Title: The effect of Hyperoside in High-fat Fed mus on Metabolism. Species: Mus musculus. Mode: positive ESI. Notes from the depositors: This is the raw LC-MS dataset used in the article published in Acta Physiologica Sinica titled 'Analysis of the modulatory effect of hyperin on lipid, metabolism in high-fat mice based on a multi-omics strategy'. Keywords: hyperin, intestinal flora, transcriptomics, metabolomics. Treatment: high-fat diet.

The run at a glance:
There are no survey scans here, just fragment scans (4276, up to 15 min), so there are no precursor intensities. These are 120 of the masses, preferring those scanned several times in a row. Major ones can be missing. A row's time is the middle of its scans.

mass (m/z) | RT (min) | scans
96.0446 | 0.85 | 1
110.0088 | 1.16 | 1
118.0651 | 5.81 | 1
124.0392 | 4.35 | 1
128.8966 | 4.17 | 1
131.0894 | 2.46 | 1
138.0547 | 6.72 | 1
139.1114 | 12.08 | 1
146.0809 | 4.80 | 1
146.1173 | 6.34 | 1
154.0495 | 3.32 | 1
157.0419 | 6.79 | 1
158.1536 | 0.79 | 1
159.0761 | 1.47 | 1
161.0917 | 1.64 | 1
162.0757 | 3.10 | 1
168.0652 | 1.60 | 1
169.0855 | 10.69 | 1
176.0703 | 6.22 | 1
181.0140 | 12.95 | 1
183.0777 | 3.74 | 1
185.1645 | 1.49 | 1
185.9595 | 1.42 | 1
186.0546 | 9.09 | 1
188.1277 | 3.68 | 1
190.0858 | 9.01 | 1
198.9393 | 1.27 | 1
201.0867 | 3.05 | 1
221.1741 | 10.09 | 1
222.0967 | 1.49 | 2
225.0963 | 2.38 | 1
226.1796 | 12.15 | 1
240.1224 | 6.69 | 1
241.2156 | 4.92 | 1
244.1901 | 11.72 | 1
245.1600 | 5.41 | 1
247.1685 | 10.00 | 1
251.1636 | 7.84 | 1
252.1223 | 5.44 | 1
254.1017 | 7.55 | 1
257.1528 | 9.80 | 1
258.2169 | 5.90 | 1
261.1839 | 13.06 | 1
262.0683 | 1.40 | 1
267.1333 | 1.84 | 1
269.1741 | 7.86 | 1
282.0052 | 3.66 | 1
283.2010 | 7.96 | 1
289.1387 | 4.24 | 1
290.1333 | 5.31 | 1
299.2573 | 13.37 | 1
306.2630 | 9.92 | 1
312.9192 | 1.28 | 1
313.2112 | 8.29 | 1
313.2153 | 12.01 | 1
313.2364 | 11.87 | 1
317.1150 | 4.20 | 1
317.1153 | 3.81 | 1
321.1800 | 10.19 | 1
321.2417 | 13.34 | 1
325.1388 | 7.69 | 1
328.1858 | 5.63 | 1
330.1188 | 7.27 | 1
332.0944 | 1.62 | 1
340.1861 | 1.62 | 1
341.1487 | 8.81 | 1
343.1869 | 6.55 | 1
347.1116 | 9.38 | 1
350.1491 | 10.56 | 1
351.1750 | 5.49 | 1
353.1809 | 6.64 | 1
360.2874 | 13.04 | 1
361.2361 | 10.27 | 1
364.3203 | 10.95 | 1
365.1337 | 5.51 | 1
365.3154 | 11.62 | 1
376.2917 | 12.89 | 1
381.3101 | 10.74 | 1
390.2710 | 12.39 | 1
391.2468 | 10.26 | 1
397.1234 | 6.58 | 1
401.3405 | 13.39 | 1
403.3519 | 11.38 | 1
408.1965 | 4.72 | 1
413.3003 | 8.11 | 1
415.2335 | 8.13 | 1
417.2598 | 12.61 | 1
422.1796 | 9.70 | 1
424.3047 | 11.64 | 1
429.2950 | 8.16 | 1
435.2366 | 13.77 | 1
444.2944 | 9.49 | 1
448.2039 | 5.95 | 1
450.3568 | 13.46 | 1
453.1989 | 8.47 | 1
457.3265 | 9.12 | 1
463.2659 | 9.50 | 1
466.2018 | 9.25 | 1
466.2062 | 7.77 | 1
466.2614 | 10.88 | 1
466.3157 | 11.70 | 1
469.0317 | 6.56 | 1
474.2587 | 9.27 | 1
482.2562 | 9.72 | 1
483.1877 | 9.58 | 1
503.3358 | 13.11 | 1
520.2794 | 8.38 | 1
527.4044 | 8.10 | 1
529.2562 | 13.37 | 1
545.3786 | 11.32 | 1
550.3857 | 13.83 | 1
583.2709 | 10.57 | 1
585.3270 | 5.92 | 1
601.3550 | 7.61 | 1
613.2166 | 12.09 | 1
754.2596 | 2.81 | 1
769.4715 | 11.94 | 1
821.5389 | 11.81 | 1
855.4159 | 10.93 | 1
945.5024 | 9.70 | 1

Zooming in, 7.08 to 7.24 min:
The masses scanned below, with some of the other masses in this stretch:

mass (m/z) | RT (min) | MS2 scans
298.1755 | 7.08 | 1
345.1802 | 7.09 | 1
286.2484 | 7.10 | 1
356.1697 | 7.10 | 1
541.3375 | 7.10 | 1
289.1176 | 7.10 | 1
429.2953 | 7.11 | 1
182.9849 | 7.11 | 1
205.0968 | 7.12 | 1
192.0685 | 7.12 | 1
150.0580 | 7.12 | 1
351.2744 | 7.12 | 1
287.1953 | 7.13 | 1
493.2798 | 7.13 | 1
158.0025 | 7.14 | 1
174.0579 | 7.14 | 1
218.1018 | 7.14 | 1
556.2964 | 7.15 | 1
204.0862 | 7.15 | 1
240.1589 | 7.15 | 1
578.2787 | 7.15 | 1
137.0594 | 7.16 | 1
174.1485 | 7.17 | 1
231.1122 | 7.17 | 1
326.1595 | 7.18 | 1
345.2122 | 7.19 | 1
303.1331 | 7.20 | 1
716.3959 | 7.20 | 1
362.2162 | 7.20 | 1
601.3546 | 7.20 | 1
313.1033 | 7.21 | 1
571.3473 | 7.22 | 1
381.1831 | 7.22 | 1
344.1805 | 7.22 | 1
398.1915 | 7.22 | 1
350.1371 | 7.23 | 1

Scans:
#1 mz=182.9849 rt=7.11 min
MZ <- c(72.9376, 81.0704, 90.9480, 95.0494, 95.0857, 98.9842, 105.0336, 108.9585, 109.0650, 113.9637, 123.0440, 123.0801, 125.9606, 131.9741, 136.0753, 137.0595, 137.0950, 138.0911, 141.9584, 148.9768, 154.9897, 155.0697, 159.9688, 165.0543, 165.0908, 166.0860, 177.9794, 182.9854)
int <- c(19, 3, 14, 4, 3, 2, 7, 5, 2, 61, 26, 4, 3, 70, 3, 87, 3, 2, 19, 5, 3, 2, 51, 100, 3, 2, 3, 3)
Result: Reads as inorganic or metal-containing ion.

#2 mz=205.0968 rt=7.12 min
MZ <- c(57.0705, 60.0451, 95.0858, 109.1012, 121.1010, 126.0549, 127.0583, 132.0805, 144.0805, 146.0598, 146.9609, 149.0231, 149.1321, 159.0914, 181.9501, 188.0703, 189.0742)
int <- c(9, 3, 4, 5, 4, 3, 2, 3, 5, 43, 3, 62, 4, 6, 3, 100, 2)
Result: Ion formula C11H13N2O2+; adduct and structure open. Class: Indoles and derivatives. Possibly formed in the source.
Assigned peaks: 57.0705: C4H9+; 109.1012: C8H13+; 144.0805: C10H10N+; 146.0598: C9H8NO+; 159.0914: C10H11N2+; 188.0703: C11H10NO2+

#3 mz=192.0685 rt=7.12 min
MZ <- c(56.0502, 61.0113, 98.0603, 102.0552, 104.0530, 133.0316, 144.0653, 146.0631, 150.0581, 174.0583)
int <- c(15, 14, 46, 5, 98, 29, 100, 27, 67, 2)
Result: Level 2: N-acetyl-dl-methionine | C7H13NO3S | [M+H]+ | CSCCC(N=C(C)O)C(=O)O Could also be CCCC(=O)NC(CS)C(=O)O.
Assigned peaks: 56.0502: C3H6N+; 61.0113: C2H5S+; 98.0603: C5H8NO+; 102.0552: C4H8NO2+; 104.0530: C4H10NS+; 133.0316: C5H9O2S+; 144.0653: C6H10NO3+; 146.0631: C6H12NOS+; 150.0581: C5H12NO2S+

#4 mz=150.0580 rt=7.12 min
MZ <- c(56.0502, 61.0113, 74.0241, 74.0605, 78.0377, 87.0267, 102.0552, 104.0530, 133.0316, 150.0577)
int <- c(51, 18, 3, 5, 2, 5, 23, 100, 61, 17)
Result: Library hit: Methionine; C5H11NO2S; [M+H]+; CSCCC(N)C(=O)O.
Assigned peaks: 56.0502: C3H6N+; 61.0113: C2H5S+; 74.0241: C2H4NO2+; 74.0605: C3H8NO+; 87.0267: C4H7S+; 102.0552: C4H8NO2+; 104.0530: C4H10NS+; 133.0316: C5H9O2S+; 150.0577: precursor

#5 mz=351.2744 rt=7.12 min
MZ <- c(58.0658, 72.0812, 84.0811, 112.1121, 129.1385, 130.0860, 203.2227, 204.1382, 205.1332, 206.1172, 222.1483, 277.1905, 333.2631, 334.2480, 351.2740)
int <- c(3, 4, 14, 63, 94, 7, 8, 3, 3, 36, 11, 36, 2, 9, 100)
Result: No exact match. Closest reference: FA 8:2;O amide of spermine ([M+H-H2O]+ 323.2805), shifted by +27.9949 (+CO). That gives C19H35N4O2+. The scaffold is a hypothesis.
Assigned peaks: 58.0658: C3H8N+; 72.0812: C4H10N+; 84.0811: C5H10N+; 112.1121: C7H14N+; 129.1385: C7H17N2+; 205.1332: C12H17N2O+; 206.1172: C12H16NO2+; 277.1905: C16H25N2O2+; 351.2740: precursor

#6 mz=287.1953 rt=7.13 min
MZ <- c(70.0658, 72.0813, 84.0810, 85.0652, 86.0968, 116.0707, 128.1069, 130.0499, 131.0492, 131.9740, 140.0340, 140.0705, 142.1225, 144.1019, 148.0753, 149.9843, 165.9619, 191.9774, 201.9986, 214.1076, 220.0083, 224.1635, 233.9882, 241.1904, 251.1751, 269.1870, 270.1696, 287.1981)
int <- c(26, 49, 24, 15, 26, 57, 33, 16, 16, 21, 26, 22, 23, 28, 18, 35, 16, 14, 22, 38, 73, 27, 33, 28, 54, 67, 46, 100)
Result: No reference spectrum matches. Formula: undetermined. Precursor loses NH3 to 270.1696, 2 H2O to 251.1751, CH2O2 to 241.1904. Small ions: 144.1019 C7H14NO2+, 142.1225 C8H16NO+, 140.0705 C7H10NO2+, 130.0499 C5H8NO3+, 128.1069 C7H14NO+, 116.0707 C5H10NO2+, 86.0968 C5H12N+, 85.0652 C5H9O+, 84.0810 C5H10N+.

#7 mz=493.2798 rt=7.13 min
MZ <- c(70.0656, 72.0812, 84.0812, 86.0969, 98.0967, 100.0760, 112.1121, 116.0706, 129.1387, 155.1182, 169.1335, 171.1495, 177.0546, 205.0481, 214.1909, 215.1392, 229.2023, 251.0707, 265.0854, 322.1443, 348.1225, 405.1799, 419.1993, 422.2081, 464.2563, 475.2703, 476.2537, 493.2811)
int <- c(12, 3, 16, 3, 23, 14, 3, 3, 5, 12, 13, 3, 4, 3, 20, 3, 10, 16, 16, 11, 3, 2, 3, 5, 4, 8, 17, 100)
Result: C28H37N4O4+; most likely C28H36N4O4 as [M+H]+. No structure assigned.
Assigned peaks: 70.0656: C4H8N+; 72.0812: C4H10N+; 84.0812: C5H10N+; 86.0969: C5H12N+; 98.0967: C6H12N+; 100.0760: C5H10NO+; 112.1121: C7H14N+; 116.0706: C5H10NO2+; 129.1387: C7H17N2+; 155.1182: C8H15N2O+; 169.1335: C9H17N2O+; 171.1495: C9H19N2O+; 177.0546: C10H9O3+; 205.0481: C9H7N3O3+•; 214.1909: C11H24N3O+; 215.1392: C10H19N2O3+; 229.2023: C11H25N4O+; 251.0707: C16H11O3+; 265.0854: C17H13O3+; 322.1443: C20H20NO3+; 348.1225: C21H18NO4+; 405.1799: C24H25N2O4+; 422.2081: C24H28N3O4+; 475.2703: C28H35N4O3+; 476.2537: C28H34N3O4+; 493.2811: precursor
Possible structures for C28H36N4O4 [M+H]+ (probability): O=C1C2c3cc(ccc3OC2c2ccc(O)cc2)C2CC(O)=NCCCN1CCCCNCCCN2 0.28; O=C1CC2NCCCNCCCCN(CCCN1)C(=O)C=Cc1ccc(O)c(c1)Oc1ccc2cc1 0.17; O=C1CC2NCCCCNCCCN(CCCN1)C(=O)C1c3cc2ccc3OC1c1ccc(O)cc1 0.05; O=C1CC2NCCCNCCCCN(CCCN1)C(=O)C1c3c(cccc32)OC1c1ccc(O)cc1 0.04; not listed 0.46

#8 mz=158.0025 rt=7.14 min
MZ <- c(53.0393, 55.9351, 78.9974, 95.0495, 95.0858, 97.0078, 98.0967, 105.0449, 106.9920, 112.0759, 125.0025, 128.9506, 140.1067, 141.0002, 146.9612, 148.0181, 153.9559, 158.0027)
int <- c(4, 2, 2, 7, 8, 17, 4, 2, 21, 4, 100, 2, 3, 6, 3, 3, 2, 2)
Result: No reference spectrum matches. Formula: undetermined.

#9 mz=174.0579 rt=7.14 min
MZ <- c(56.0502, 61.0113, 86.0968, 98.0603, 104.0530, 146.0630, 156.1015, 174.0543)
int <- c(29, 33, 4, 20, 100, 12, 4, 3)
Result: Appears at about the same time as scan 3, and together they fit one molecule, C7H13NO3S, as [M+H]+ there and [M+H-H2O]+ here. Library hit: N-acetyl-dl-methionine; C7H13NO3S; [M+H-H2O]+; O=C(O)C(CCSC)N=C(C)O. Stereochemistry is not determined.
Assigned peaks: 56.0502: C3H6N+; 61.0113: C2H5S+; 98.0603: C5H8NO+; 104.0530: C4H10NS+; 146.0630: C6H12NOS+

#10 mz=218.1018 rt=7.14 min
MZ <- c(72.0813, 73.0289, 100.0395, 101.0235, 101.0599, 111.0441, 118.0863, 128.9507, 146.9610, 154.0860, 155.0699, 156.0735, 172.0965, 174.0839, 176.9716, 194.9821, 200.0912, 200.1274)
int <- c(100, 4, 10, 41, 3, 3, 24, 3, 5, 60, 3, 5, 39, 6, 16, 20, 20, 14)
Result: [M+H]+ of C9H15NO5, probably 2-(3-carboxypropanoylamino)-3-methylbutanoic acid, CC(C)C(NC(=O)CCC(=O)O)C(=O)O. Class: Carboxylic acids and derivatives.
Assigned peaks: 72.0813: C4H10N+ valine immonium; 100.0395: C4H6NO2+; 101.0235: C4H5O3+ (*C(=O)CCC(=O)O); 118.0863: C5H12NO2+ (*NC(C(=O)O)C(C)C); 154.0860: C8H12NO2+; 172.0965: C8H14NO3+; 200.0912: C9H14NO4+
Possible structures for C9H15NO5 [M+H]+ (probability): 2-(3-carboxypropanoylamino)-3-methylbutanoic acid, CC(C)C(NC(=O)CCC(=O)O)C(=O)O 0.71; not listed 0.29

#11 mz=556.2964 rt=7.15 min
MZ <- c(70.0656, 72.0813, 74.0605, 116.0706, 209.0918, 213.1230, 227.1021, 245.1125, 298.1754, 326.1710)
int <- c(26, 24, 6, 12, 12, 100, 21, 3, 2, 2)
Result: Ion formula C25H42N5O9+; adduct and structure open.
Assigned peaks: 70.0656: C4H8N+; 72.0813: C4H10N+; 74.0605: C3H8NO+; 116.0706: C5H10NO2+; 209.0918: C10H13N2O3+; 213.1230: C10H17N2O3+; 227.1021: C10H15N2O4+

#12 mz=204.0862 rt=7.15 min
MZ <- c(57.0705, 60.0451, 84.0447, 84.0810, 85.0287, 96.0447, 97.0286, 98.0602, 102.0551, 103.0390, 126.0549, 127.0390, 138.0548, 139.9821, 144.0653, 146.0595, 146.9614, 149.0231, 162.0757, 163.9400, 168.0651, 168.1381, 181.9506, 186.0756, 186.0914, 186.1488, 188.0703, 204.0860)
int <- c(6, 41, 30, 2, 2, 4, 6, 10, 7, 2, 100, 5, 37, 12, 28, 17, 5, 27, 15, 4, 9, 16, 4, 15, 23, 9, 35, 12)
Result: Ion formula C8H14NO5+; adduct and structure open.
Assigned peaks: 57.0705: C4H9+; 60.0451: C2H6NO+; 84.0447: C4H6NO+; 97.0286: C5H5O2+; 98.0602: C5H8NO+; 102.0551: C4H8NO2+; 126.0549: C6H8NO2+; 127.0390: C6H7O3+; 138.0548: C7H8NO2+; 144.0653: C6H10NO3+; 162.0757: C6H12NO4+; 168.0651: C8H10NO3+; 186.0756: C8H12NO4+; 204.0860: precursor

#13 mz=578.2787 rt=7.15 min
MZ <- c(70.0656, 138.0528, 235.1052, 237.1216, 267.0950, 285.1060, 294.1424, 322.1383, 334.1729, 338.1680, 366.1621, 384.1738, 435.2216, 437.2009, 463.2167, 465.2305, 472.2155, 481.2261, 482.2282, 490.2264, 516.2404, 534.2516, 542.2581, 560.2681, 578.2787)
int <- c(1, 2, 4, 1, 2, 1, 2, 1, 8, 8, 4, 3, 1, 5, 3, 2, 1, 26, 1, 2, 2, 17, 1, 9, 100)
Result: C25H41N5NaO9+; most likely C25H41N5O9 as [M+Na]+. No structure assigned.
Assigned peaks: 70.0656: C4H8N+; 138.0528: C5H9NNaO2+; 235.1052: C10H16N2NaO3+; 237.1216: C10H18N2NaO3+; 267.0950: C10H16N2NaO5+; 285.1060: C10H18N2NaO6+; 294.1424: C12H21N3NaO4+; 338.1680: C14H25N3NaO5+; 366.1621: C12H24N5O8+; 384.1738: C15H27N3NaO7+; 435.2216: C19H32N4NaO6+; 437.2009: C18H30N4NaO7+; 463.2167: C20H32N4NaO7+; 465.2305: C20H34N4NaO7+; 481.2261: C20H34N4NaO8+; 490.2264: C21H33N5NaO7+; 560.2681: C25H39N5NaO8+; 578.2787: precursor

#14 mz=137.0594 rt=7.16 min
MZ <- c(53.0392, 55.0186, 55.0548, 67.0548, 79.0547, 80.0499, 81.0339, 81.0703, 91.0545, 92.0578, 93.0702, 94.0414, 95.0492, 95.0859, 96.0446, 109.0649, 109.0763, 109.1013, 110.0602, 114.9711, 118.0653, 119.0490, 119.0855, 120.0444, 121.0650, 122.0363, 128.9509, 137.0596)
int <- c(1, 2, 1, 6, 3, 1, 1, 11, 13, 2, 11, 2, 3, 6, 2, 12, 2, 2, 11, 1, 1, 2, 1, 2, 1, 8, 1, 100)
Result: C8H9O2+; most likely C8H8O2 as [M+H]+. No structure assigned.
Assigned peaks: 53.0392: C4H5+; 55.0186: C3H3O+; 55.0548: C4H7+; 67.0548: C5H7+; 79.0547: C6H7+; 81.0339: C5H5O+; 81.0703: C6H9+; 91.0545: C7H7+; 93.0702: C7H9+; 94.0414: C6H6O+•; 95.0492: C6H7O+; 109.0649: C7H9O+; 119.0490: C8H7O+; 122.0363: C7H6O2+•; 137.0596: precursor

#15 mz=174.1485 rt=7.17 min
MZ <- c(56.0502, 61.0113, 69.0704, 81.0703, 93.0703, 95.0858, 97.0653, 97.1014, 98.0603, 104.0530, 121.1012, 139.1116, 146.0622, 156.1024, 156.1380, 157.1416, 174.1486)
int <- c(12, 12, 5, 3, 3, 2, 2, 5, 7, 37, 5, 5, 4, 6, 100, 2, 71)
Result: Tentatively 9-aminononanoic acid, NCCCCCCCCC(=O)O (C9H19NO2, [M+H]+).
Assigned peaks: 56.0502: C3H6N+; 69.0704: C5H9+; 97.1014: C7H13+; 121.1012: C9H13+; 139.1116: C9H15O+; 156.1380: C9H18NO+; 174.1486: precursor
Possible structures for C9H19NO2 [M+H]+ (probability): 9-aminononanoic acid, NCCCCCCCCC(=O)O 0.63; not listed 0.37

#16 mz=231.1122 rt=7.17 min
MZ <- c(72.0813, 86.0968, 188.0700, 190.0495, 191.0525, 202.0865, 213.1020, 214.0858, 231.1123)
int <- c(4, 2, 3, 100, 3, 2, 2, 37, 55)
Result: Ion formula probably C13H15N2O2+. Much of the strong signal is not assigned to this ion.

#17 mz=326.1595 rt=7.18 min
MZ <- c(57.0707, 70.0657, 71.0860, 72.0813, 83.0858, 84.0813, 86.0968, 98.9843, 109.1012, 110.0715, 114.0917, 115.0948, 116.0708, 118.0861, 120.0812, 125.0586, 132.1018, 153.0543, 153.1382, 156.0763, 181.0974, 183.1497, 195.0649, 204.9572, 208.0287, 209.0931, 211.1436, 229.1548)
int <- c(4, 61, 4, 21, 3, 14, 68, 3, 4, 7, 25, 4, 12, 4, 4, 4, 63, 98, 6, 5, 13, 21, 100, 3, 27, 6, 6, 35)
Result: Ion formula probably C16H24NO6+.
Assigned peaks: 57.0707: C4H9+; 70.0657: C4H8N+; 72.0813: C4H10N+; 84.0813: C5H10N+; 86.0968: C5H12N+; 114.0917: C6H12NO+; 116.0708: C5H10NO2+; 118.0861: C5H12NO2+; 120.0812: C8H10N+; 132.1018: C6H14NO2+; 153.0543: C8H9O3+; 195.0649: C10H11O4+
Possible structures for C16H23NO6 [M+H]+ (probability): Capobenic acid, COc1cc(C(=O)NCCCCCC(=O)O)cc(OC)c1OC 0.10; not listed 0.90

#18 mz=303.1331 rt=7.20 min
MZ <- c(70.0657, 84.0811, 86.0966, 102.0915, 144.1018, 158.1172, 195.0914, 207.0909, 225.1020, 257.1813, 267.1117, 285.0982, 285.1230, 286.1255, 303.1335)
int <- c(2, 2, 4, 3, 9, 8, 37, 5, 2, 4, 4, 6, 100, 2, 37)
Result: Tentatively Aspergillspin B, OCC(O)C(O)CC(O)c1nccc2c1[nH]c1ccccc12 (C16H18N2O4, [M+H]+).
Assigned peaks: 144.1018: C7H14NO2+; 195.0914: C13H11N2+; 207.0909: C14H11N2+; 285.1230: C16H17N2O3+; 303.1335: precursor
Possible structures for C16H18N2O4 [M+H]+ (probability): Aspergillspin B, OCC(O)C(O)CC(O)c1nccc2c1[nH]c1ccccc12 0.52; not listed 0.48

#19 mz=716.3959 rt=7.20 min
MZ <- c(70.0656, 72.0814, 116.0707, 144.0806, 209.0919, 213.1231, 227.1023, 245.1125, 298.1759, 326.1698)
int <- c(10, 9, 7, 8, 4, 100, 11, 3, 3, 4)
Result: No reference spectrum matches. Formula: undetermined. Small ions: 144.0806 C10H10N+, 116.0707 C5H10NO2+, 70.0656 C4H8N+.

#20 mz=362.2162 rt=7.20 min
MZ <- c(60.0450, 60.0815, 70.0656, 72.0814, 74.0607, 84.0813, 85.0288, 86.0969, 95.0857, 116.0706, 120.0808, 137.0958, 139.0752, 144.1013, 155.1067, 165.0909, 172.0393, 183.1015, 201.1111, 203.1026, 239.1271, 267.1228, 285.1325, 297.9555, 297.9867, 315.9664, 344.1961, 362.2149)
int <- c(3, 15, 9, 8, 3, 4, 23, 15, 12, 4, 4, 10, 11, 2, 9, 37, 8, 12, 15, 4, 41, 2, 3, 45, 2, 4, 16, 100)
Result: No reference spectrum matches. Formula: undetermined. Small ions: 155.1067 C9H15O2+, 139.0752 C8H11O2+, 137.0958 C9H13O+, 120.0808 C8H10N+, 116.0706 C5H10NO2+, 95.0857 C7H11+, 85.0288 C4H5O2+, 70.0656 C4H8N+.

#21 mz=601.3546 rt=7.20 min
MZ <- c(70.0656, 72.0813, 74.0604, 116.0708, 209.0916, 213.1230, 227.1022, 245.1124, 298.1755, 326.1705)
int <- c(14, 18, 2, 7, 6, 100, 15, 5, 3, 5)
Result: Ion formula probably C27H49N6O9+.
Assigned peaks: 70.0656: C4H8N+; 72.0813: C4H10N+; 116.0708: C5H10NO2+; 209.0916: C10H13N2O3+; 213.1230: C10H17N2O3+; 227.1022: C10H15N2O4+; 245.1124: C10H17N2O5+; 326.1705: C15H24N3O5+

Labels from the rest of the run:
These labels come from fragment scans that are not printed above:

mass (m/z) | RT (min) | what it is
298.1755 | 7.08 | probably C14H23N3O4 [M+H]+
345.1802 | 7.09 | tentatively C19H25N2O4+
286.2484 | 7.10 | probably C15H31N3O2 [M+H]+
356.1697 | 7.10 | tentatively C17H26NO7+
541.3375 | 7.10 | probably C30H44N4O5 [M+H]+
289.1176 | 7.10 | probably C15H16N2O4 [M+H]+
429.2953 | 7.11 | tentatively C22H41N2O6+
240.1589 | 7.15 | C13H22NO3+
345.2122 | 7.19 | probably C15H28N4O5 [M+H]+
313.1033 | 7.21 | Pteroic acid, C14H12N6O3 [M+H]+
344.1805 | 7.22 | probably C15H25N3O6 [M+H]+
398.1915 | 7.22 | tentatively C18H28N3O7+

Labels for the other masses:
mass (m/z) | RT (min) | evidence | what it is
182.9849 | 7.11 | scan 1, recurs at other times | probably an inorganic or metal-containing ion (perhaps background, or a peak's tail)
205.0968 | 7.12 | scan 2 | C11H13N2O2+
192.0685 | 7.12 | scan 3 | putatively N-acetyl-dl-methionine or an isomer, C7H13NO3S [M+H]+
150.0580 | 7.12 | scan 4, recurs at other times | putatively Methionine, C5H11NO2S [M+H]+ (perhaps background, or a peak's tail)
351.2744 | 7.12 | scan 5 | C19H35N4O2+
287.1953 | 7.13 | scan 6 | unknown
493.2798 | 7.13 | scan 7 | probably C28H36N4O4 [M+H]+
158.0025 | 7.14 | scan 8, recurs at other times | unknown (perhaps background, or a peak's tail)
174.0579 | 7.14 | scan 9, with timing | probably [M+H-H2O]+ of the molecule that gives 192.0685 (putatively N-acetyl-dl-methionine or an isomer)
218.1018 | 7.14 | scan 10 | likely 2-(3-carboxypropanoylamino)-3-methylbutanoic acid, C9H15NO5 [M+H]+
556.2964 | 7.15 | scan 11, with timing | probably [M+H]+ of the molecule that gives 578.2787 (C25H41N5O9)
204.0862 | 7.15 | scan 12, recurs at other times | C8H14NO5+ (perhaps background, or a peak's tail)
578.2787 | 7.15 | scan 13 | probably C25H41N5O9 [M+Na]+
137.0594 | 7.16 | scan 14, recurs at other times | probably C8H8O2 [M+H]+ (perhaps background, or a peak's tail)
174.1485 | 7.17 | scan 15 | tentatively 9-aminononanoic acid, C9H19NO2 [M+H]+
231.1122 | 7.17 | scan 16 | tentatively C13H15N2O2+ (the spectrum may be mixed)
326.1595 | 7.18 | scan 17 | tentatively C16H24NO6+
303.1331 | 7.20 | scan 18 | tentatively Aspergillspin B, C16H18N2O4 [M+H]+
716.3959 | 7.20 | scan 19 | unknown
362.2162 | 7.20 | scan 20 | unknown
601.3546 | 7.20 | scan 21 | tentatively C27H49N6O9+
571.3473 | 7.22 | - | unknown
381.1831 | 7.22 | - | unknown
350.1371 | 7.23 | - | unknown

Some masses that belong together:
- At 7.12 min, 2 masses probably come from one molecule, putatively N-acetyl-dl-methionine or an isomer (C7H13NO3S): 192.0685 [M+H]+ and 174.0579 [M+H-H2O]+.
- At 7.15 min, 2 masses probably come from one molecule, C25H41N5O9: 578.2787 [M+Na]+ and 556.2964 [M+H]+.